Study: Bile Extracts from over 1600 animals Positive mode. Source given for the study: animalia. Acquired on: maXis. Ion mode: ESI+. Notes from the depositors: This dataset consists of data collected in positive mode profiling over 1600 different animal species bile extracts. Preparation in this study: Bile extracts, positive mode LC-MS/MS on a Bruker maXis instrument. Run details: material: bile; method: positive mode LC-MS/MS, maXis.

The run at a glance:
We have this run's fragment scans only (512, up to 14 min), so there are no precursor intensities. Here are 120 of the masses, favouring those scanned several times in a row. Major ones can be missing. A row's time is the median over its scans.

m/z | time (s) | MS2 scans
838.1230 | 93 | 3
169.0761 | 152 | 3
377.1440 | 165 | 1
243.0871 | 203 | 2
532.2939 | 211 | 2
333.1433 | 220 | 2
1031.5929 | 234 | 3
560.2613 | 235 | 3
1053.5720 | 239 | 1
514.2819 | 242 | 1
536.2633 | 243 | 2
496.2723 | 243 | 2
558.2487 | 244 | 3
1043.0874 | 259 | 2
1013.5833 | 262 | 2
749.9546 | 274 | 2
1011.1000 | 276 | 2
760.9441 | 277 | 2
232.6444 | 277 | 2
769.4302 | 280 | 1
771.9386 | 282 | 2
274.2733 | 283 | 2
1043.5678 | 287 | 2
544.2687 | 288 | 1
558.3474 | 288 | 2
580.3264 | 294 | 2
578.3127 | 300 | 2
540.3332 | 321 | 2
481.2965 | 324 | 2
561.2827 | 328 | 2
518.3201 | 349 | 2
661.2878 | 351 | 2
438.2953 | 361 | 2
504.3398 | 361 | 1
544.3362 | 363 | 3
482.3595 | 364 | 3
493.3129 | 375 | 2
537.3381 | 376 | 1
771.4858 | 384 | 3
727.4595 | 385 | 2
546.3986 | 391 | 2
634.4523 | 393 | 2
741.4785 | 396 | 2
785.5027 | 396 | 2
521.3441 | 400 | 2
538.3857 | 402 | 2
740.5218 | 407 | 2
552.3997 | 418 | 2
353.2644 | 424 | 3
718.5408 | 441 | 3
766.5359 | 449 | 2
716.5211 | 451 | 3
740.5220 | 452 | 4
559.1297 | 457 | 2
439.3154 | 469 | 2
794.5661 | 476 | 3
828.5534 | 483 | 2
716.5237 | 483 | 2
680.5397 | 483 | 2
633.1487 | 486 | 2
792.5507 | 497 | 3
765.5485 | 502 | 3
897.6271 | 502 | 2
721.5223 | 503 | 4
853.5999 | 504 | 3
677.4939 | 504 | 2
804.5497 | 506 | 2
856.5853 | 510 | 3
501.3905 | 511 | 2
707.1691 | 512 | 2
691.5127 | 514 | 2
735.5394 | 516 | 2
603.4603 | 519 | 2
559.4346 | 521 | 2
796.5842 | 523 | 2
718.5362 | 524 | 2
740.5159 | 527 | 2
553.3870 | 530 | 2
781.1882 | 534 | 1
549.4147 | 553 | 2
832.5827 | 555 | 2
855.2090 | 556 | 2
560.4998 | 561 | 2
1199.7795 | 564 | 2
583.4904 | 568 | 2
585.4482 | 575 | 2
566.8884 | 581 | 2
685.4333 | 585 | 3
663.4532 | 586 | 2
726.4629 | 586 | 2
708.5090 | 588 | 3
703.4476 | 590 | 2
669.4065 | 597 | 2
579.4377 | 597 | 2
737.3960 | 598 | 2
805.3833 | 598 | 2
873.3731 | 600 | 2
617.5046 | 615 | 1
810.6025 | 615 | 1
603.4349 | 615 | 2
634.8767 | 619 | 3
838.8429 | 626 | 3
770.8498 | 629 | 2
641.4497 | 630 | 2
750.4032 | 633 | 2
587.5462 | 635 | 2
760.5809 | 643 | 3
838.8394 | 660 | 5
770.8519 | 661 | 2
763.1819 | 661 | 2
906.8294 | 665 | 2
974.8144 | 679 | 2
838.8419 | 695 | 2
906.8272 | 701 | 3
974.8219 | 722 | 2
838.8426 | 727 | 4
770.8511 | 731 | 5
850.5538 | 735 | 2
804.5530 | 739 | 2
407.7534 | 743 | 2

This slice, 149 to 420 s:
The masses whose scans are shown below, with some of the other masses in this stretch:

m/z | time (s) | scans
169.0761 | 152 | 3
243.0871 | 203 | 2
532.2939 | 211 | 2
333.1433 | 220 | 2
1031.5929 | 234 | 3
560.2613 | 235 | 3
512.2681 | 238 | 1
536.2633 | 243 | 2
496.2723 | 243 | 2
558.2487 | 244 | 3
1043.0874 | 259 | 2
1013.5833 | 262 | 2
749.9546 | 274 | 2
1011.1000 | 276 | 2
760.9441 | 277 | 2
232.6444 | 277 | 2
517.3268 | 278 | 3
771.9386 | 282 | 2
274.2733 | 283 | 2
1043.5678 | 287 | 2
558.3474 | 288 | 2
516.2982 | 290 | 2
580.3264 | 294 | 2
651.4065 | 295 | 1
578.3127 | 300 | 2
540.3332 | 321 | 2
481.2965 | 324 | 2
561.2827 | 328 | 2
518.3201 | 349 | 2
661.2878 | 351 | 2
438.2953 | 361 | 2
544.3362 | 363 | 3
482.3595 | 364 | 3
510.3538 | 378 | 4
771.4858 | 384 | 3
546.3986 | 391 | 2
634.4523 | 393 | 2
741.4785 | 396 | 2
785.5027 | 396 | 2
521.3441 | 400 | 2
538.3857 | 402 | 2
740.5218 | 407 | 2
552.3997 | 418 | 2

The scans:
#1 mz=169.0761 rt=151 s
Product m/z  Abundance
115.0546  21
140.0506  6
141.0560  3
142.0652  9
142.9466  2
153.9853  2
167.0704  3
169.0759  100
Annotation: [M+H]+ of C11H8N2; best candidate, uncertain: Norharman, c1ccc2c(c1)[nH]c1cnccc12. Confidence 0.51.
Fragment ions:
  115.0546 C9H7+ loss of C2H2N2
  140.0506 C10H6N+ loss of CH3N
  142.0652 C10H8N+ loss of HCN
Structure candidates for C11H8N2 [M+H]+, most likely first:
  Norharman, c1ccc2c(c1)[nH]c1cnccc12 (51%)
  5-Carboline, c1ccc2c(c1)[nH]c1ccncc12 (4%)
  something else (45%)

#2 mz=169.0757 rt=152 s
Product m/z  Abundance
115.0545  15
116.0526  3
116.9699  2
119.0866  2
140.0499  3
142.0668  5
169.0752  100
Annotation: [M+H]+ of C11H8N2; best candidate, uncertain: Norharman, c1ccc2c(c1)[nH]c1cnccc12. Confidence 0.52.
Fragment ions:
  115.0545 C9H7+ loss of C2H2N2
  140.0499 C10H6N+ loss of CH3N
  169.0752 precursor
Structure candidates for C11H8N2 [M+H]+, most likely first:
  Norharman, c1ccc2c(c1)[nH]c1cnccc12 (52%)
  5-Carboline, c1ccc2c(c1)[nH]c1ccncc12 (4%)
  something else (44%)

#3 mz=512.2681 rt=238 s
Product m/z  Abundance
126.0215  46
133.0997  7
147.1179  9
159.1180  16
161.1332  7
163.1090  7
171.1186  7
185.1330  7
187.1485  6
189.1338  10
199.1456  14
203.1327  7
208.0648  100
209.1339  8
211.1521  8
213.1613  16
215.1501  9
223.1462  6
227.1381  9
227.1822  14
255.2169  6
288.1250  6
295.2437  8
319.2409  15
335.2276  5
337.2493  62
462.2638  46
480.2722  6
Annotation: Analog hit: (((3a,7a,14a)-3,7,14-trihydroxy-24-oxocholan-24-yl)amino)ethanesulfonic acid | CC(CCC(=O)NCCS(=O)(=O)O)C1CCC2(O)C3C(O)CC4CC(O)CCC4(C)C3CCC12C | [M+H-H2O]+ | delta +13.9793 | +O -H2. 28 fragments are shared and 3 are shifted. That gives C26H42NO7S+. The scaffold is a hypothesis.
Fragment ions:
  126.0215 C2H8NO3S+
  133.0997 C10H13+
  147.1179 C11H15+
  159.1180 C12H15+
  161.1332 C12H17+
  171.1186 C10H19S+
  185.1330 C14H17+
  187.1485 C14H19+
  208.0648 C7H14NO4S+
  211.1521 C13H23S+
  223.1462 C17H19+
  227.1822 C14H27S+
  319.2409 C24H31+
  337.2493 C24H33O+

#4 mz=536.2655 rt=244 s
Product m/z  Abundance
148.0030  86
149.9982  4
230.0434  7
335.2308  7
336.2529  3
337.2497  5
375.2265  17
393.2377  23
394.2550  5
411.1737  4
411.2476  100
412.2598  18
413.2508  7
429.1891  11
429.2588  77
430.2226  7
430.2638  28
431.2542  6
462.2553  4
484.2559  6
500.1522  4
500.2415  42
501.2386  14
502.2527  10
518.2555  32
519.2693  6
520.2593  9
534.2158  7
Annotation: Ion C26H43NNaO7S+, likely [M+Na]+ of C26H43NO7S; structure open. Confidence 0.96. Likely class: Steroids and steroid derivatives.
Fragment ions:
  411.2476 C24H36NaO4+ loss of C2H7NO3S
  431.2542 C24H40NaO3S+ loss of C2H3NO4
  518.2555 C26H41NNaO6S+ loss of H2O
Structure candidates for C26H43NO7S [M+Na]+, most likely first:
  7-oxo-taurodeoxycholate, CC(CCC(=O)NCCS(=O)(=O)O)C1CCC2C3C(=O)CC4CC(O)CCC4(C)C3CC(O)C12C (26%)
  something else (74%)

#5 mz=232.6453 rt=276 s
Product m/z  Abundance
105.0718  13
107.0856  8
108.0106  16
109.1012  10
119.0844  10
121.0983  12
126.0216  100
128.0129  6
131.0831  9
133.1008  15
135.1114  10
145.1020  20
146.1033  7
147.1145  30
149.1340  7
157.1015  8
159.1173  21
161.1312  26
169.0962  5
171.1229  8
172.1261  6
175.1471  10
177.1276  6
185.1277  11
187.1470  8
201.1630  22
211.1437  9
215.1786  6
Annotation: No confident match or formula.

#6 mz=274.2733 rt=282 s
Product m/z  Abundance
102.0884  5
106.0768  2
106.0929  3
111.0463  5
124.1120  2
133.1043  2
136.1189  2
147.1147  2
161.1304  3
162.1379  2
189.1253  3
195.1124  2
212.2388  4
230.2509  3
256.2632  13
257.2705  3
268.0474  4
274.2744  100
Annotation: Ion C16H36NO2+, likely [M+H]+ of C16H35NO2; structure open.

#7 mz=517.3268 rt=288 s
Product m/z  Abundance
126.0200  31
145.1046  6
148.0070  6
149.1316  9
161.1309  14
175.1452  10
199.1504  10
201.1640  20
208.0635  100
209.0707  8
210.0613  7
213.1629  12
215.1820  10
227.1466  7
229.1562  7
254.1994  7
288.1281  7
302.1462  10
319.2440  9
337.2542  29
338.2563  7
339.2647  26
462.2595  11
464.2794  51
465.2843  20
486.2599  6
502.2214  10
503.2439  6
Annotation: [M+NH4]+ of C26H45NO6S; a weak lead is Taurochenodeoxycholic acid, CC(CCC(=O)NCCS(=O)(=O)O)C1CCC2C3C(O)CC4CC(O)CCC4(C)C3CCC12C or something close to it. This scan alone may not settle the call. Confidence 0.53.
Fragment ions:
  145.1046 C8H17S+
  148.0070 C4H6NO3S+
  149.1316 C11H17+
  161.1309 C12H17+
  175.1452 C8H19N2O2+
  199.1504 C12H23S+
  201.1640 C15H21+
  208.0635 C7H14NO4S+
  209.0707 C13H9N2O+
  213.1629 C16H21+
  215.1820 C13H27S+
  227.1466 C13H23OS+
  288.1281 C13H22NO4S+
  464.2794 C26H42NO4S+ loss of 2 H2O + NH3

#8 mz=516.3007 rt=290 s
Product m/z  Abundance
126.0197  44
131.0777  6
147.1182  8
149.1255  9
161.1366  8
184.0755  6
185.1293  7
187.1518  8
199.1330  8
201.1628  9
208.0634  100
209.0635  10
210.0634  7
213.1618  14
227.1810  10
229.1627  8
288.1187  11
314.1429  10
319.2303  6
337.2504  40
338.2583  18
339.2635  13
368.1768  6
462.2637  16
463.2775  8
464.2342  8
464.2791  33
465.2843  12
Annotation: Ion C26H46NO7S+, likely [M+H]+ of C26H45NO7S; structure open. Confidence 0.92. Likely class: Steroids and steroid derivatives.
Fragment ions:
  126.0197 C5H4NO3+
  161.1366 C9H21S+
  184.0755 C12H10NO+
  187.1518 C11H23S+
  199.1330 C11H19O3+
  201.1628 C15H21+
  208.0634 C7H14NO4S+
  213.1618 C16H21+
  229.1627 C13H25OS+
  314.1429 C15H24NO4S+
  319.2303 C17H35O3S+ loss of C9H11NO4
  337.2504 C24H33O+
Structure candidates for C26H45NO7S [M+H]+, most likely first:
  CC(CCC(=O)NCCS(=O)(=O)O)C1C(O)CC2C3C(O)CC4CC(O)CCC4(C)C3CCC21C (6%)
  CC(CCC(=O)NCCS(=O)(=O)O)C1CCC2C3(O)CCC4CC(O)CCC4(C)C3CC(O)C12C (4%)
  Taurocholic acid, CC(CCC(=O)NCCS(=O)(=O)O)C1CCC2C3C(O)CC4CC(O)CCC4(C)C3CC(O)C12C (3%)
  something else (87%)

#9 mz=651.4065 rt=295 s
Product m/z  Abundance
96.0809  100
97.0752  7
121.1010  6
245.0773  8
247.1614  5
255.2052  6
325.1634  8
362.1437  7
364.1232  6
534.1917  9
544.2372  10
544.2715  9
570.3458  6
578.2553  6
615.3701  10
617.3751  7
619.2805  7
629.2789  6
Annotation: Fragments with one fitting formula: 121.1010 C9H13+, 96.0809 C6H10N+.

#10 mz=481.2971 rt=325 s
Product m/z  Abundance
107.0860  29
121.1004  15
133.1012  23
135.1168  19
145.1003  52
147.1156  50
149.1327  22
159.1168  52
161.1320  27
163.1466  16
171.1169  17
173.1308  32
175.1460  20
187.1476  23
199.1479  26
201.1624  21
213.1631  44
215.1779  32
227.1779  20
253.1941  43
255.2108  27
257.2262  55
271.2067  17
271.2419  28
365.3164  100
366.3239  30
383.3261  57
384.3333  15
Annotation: Ion C27H45O5S+, likely [M+H-2H2O]+ of C27H48O7S; structure open. Confidence 0.82. Likely class: Steroids and steroid derivatives.
Fragment ions:
  107.0860 C8H11+
  121.1004 C9H13+
  133.1012 C10H13+
  135.1168 C10H15+
  145.1003 C11H13+
  147.1156 C11H15+
  149.1327 C11H17+
  159.1168 C12H15+
  161.1320 C12H17+
  163.1466 C12H19+
  171.1169 C13H15+
  173.1308 C13H17+
  187.1476 C14H19+
  199.1479 C15H19+
  201.1624 C15H21+
  213.1631 C16H21+
  215.1779 C16H23+
  227.1779 C17H23+
  253.1941 C19H25+
  255.2108 C19H27+
  257.2262 C19H29+
  271.2419 C20H31+

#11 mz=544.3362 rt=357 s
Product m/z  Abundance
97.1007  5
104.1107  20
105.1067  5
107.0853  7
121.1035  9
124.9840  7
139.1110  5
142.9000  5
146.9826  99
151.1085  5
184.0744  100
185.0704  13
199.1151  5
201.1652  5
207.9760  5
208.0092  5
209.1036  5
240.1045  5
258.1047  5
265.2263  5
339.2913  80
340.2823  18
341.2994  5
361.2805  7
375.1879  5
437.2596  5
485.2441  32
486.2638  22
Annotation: A weak lead: LPC 20:4, C28H50NO7P, [M+H]+. Confidence 0.59.
Fragment ions:
  97.1007 C7H13+
  107.0853 C8H11+
  139.1110 C9H15O+
  146.9826 C4H4O4P+
  201.1652 C15H21+
  340.2823 C20H38NO3+
  486.2638 C24H41NO7P+ loss of C4H10

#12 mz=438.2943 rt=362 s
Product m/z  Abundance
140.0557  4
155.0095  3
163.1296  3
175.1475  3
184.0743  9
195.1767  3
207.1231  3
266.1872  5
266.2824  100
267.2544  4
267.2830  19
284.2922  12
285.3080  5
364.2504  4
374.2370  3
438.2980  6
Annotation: A weak lead: LPE O-16:1, C21H44NO6P, [M+H]+. This scan alone may not settle the call. Confidence 0.54.
Fragment ions:
  266.1872 C12H29NO3P+ loss of C9H16O3
  266.2824 C18H36N+ loss of C3H9O6P
  284.2922 C18H38NO+ loss of C3H7O5P
  438.2980 precursor

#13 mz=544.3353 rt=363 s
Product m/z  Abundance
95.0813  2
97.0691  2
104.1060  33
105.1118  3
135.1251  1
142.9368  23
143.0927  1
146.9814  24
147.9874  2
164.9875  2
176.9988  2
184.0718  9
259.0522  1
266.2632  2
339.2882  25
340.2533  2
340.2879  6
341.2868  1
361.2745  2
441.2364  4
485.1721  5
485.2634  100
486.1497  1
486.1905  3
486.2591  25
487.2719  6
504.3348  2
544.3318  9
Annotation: Ion C26H52NNaO7P+, likely [M+Na]+ of C26H52NO7P; structure open. Confidence 0.96.
Fragment ions:
  104.1060 C5H14NO+
  146.9814 C2H5NaO4P+
  441.2364 C21H39NaO6P+ loss of C5H13NO
  485.2634 C23H43NaO7P+ loss of C3H9N
  486.2591 C22H42NNaO7P+ loss of C4H10
  544.3318 precursor

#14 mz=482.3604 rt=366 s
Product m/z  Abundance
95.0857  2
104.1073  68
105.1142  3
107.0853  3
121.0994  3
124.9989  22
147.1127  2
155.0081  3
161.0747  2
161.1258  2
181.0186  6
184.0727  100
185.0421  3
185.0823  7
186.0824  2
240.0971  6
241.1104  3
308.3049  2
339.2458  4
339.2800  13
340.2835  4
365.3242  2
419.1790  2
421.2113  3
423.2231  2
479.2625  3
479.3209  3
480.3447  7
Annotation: Probably LPC O-16:0, C24H52NO6P, as [M+H]+. Confidence 0.71.
Fragment ions:
  104.1073 C5H14NO+
  124.9989 C2H6O4P+
  184.0727 C5H15NO4P+
  240.0971 C8H19NO5P+

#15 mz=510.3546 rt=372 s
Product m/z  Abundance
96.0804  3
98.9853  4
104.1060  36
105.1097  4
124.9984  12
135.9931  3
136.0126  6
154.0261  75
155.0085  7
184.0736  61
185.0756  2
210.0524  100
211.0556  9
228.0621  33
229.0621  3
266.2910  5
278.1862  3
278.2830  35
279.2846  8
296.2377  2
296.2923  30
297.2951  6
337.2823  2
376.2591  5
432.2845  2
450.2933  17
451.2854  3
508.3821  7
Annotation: Ion C25H53NO7P+, likely [M+H]+ of C25H52NO7P; structure open. Confidence 0.84.
Fragment ions:
  98.9853 H4O4P+
  104.1060 C5H14NO+
  124.9984 C2H6O4P+
  154.0261 C3H9NO4P+
  184.0736 C5H15NO4P+
  210.0524 C6H13NO5P+
  228.0621 C6H15NO6P+
  278.2830 C19H36N+
  296.2923 C19H38NO+
  376.2591 C19H39NO4P+ loss of C6H14O3
  450.2933 C22H45NO6P+ loss of C3H8O

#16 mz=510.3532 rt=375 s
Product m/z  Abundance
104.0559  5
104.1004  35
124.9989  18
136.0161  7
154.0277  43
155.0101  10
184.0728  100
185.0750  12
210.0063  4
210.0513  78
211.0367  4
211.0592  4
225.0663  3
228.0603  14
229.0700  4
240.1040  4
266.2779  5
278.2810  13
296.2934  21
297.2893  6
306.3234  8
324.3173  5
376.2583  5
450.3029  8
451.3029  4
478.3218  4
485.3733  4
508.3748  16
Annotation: Ion C25H53NO7P+, likely [M+H]+ of C25H52NO7P; structure open. Confidence 0.81.
Fragment ions:
  124.9989 C2H6O4P+
  136.0161 C3H7NO3P+
  155.0101 C3H8O5P+
  184.0728 C5H15NO4P+
  210.0513 C6H13NO5P+
  296.2934 C19H38NO+
  376.2583 C19H39NO4P+ loss of C6H14O3

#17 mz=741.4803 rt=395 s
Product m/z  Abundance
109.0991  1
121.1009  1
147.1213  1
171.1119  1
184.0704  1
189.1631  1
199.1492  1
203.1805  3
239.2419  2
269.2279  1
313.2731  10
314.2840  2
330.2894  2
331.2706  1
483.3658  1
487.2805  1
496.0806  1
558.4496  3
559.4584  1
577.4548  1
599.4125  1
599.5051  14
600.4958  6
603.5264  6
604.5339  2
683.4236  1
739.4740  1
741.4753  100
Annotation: Ion formula probably C38H70NaO12+. This ion alone may not settle the call. Confidence 0.52.
Fragment ions:
  121.1009 C9H13+
  189.1631 C14H21+
  199.1492 C15H19+
  203.1805 C15H23+
  269.2279 C20H29+
  313.2731 C19H37O3+
  559.4584 C32H63O7+ loss of C6H7NaO5
  741.4753 precursor

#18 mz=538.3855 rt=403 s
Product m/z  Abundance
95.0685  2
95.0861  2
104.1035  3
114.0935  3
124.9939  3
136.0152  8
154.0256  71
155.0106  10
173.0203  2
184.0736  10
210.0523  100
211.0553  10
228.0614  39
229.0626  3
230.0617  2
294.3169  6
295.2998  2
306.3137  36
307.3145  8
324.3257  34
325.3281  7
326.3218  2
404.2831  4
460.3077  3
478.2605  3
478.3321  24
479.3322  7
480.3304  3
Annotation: Ion C27H57NO7P+, likely [M+H]+ of C27H56NO7P; structure open. Confidence 0.91. Likely class: Glycerophospholipids.
Fragment ions:
  136.0152 C3H7NO3P+
  154.0256 C3H9NO4P+
  155.0106 C3H8O5P+
  210.0523 C6H13NO5P+
  228.0614 C6H15NO6P+
  294.3169 C20H40N+
  306.3137 C21H40N+
  324.3257 C21H42NO+
  478.3321 C24H49NO6P+ loss of C3H8O
Structure candidates for C27H56NO7P [M+H]+, most likely first:
  CCCCCCC=CCCCCCCCCCCCC(COCC(O)COP(=O)(O)OCCN)OC (in silico) (7%)
  CCCCCCCCCCCCCCCCC(=O)COCC(COP(=O)([O-])OCC[N+](C)(C)C)OC (3%)
  something else (90%)

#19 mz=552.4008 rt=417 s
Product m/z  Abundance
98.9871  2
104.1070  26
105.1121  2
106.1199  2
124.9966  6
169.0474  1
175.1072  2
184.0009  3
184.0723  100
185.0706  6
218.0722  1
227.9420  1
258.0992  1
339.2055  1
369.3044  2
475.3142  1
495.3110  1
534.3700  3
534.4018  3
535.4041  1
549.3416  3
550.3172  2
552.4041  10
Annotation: Lipid: LPC 20:0 (C28H58NO7P, [M+H]+).
Fragment ions:
  104.1070 C5H14NO+
  184.0723 C5H15NO4P+
  552.4041 precursor

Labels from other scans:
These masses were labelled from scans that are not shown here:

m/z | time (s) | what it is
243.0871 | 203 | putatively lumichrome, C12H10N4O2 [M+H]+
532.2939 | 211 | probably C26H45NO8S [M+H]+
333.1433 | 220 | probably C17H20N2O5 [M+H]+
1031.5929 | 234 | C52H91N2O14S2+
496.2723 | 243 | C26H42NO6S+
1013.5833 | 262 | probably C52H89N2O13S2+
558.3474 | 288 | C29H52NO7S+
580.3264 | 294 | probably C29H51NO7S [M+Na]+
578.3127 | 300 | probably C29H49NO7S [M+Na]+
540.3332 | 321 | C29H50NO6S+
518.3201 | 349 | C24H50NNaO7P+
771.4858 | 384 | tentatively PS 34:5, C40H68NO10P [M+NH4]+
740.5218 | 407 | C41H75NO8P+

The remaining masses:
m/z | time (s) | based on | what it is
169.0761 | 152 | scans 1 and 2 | tentatively Norharman, C11H8N2 [M+H]+
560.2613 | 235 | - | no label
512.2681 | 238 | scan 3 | C26H42NO7S+
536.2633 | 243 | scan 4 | probably C26H43NO7S [M+Na]+
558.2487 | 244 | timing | probably [M+2Na-H]+ of the molecule that gives 536.2633 (C26H43NO7S)
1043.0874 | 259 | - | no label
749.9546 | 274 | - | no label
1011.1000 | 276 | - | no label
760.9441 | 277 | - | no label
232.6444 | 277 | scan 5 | no label
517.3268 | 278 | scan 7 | tentatively Taurochenodeoxycholic acid or an isomer, C26H45NO6S [M+NH4]+
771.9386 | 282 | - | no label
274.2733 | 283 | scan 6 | probably C16H35NO2 [M+H]+
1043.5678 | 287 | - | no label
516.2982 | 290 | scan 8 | probably C26H45NO7S [M+H]+
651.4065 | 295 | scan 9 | no label
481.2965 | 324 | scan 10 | probably C27H48O7S [M+H-2H2O]+
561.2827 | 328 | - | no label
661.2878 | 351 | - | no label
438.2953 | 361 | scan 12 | tentatively LPE O-16:1, C21H44NO6P [M+H]+
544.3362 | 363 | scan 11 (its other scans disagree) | tentatively LPC 20:4, C28H50NO7P [M+H]+
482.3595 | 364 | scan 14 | likely LPC O-16:0, C24H52NO6P [M+H]+
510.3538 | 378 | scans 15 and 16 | probably C25H52NO7P [M+H]+
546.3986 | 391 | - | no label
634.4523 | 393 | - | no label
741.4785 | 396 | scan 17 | tentatively C38H70NaO12+
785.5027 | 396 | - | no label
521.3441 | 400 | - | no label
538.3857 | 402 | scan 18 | probably C27H56NO7P [M+H]+
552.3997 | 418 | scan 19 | LPC 20:0, C28H58NO7P [M+H]+

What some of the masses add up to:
- At 243 s, 2 masses probably come from one molecule, C26H43NO7S: 536.2633 [M+Na]+ and 558.2487 [M+2Na-H]+.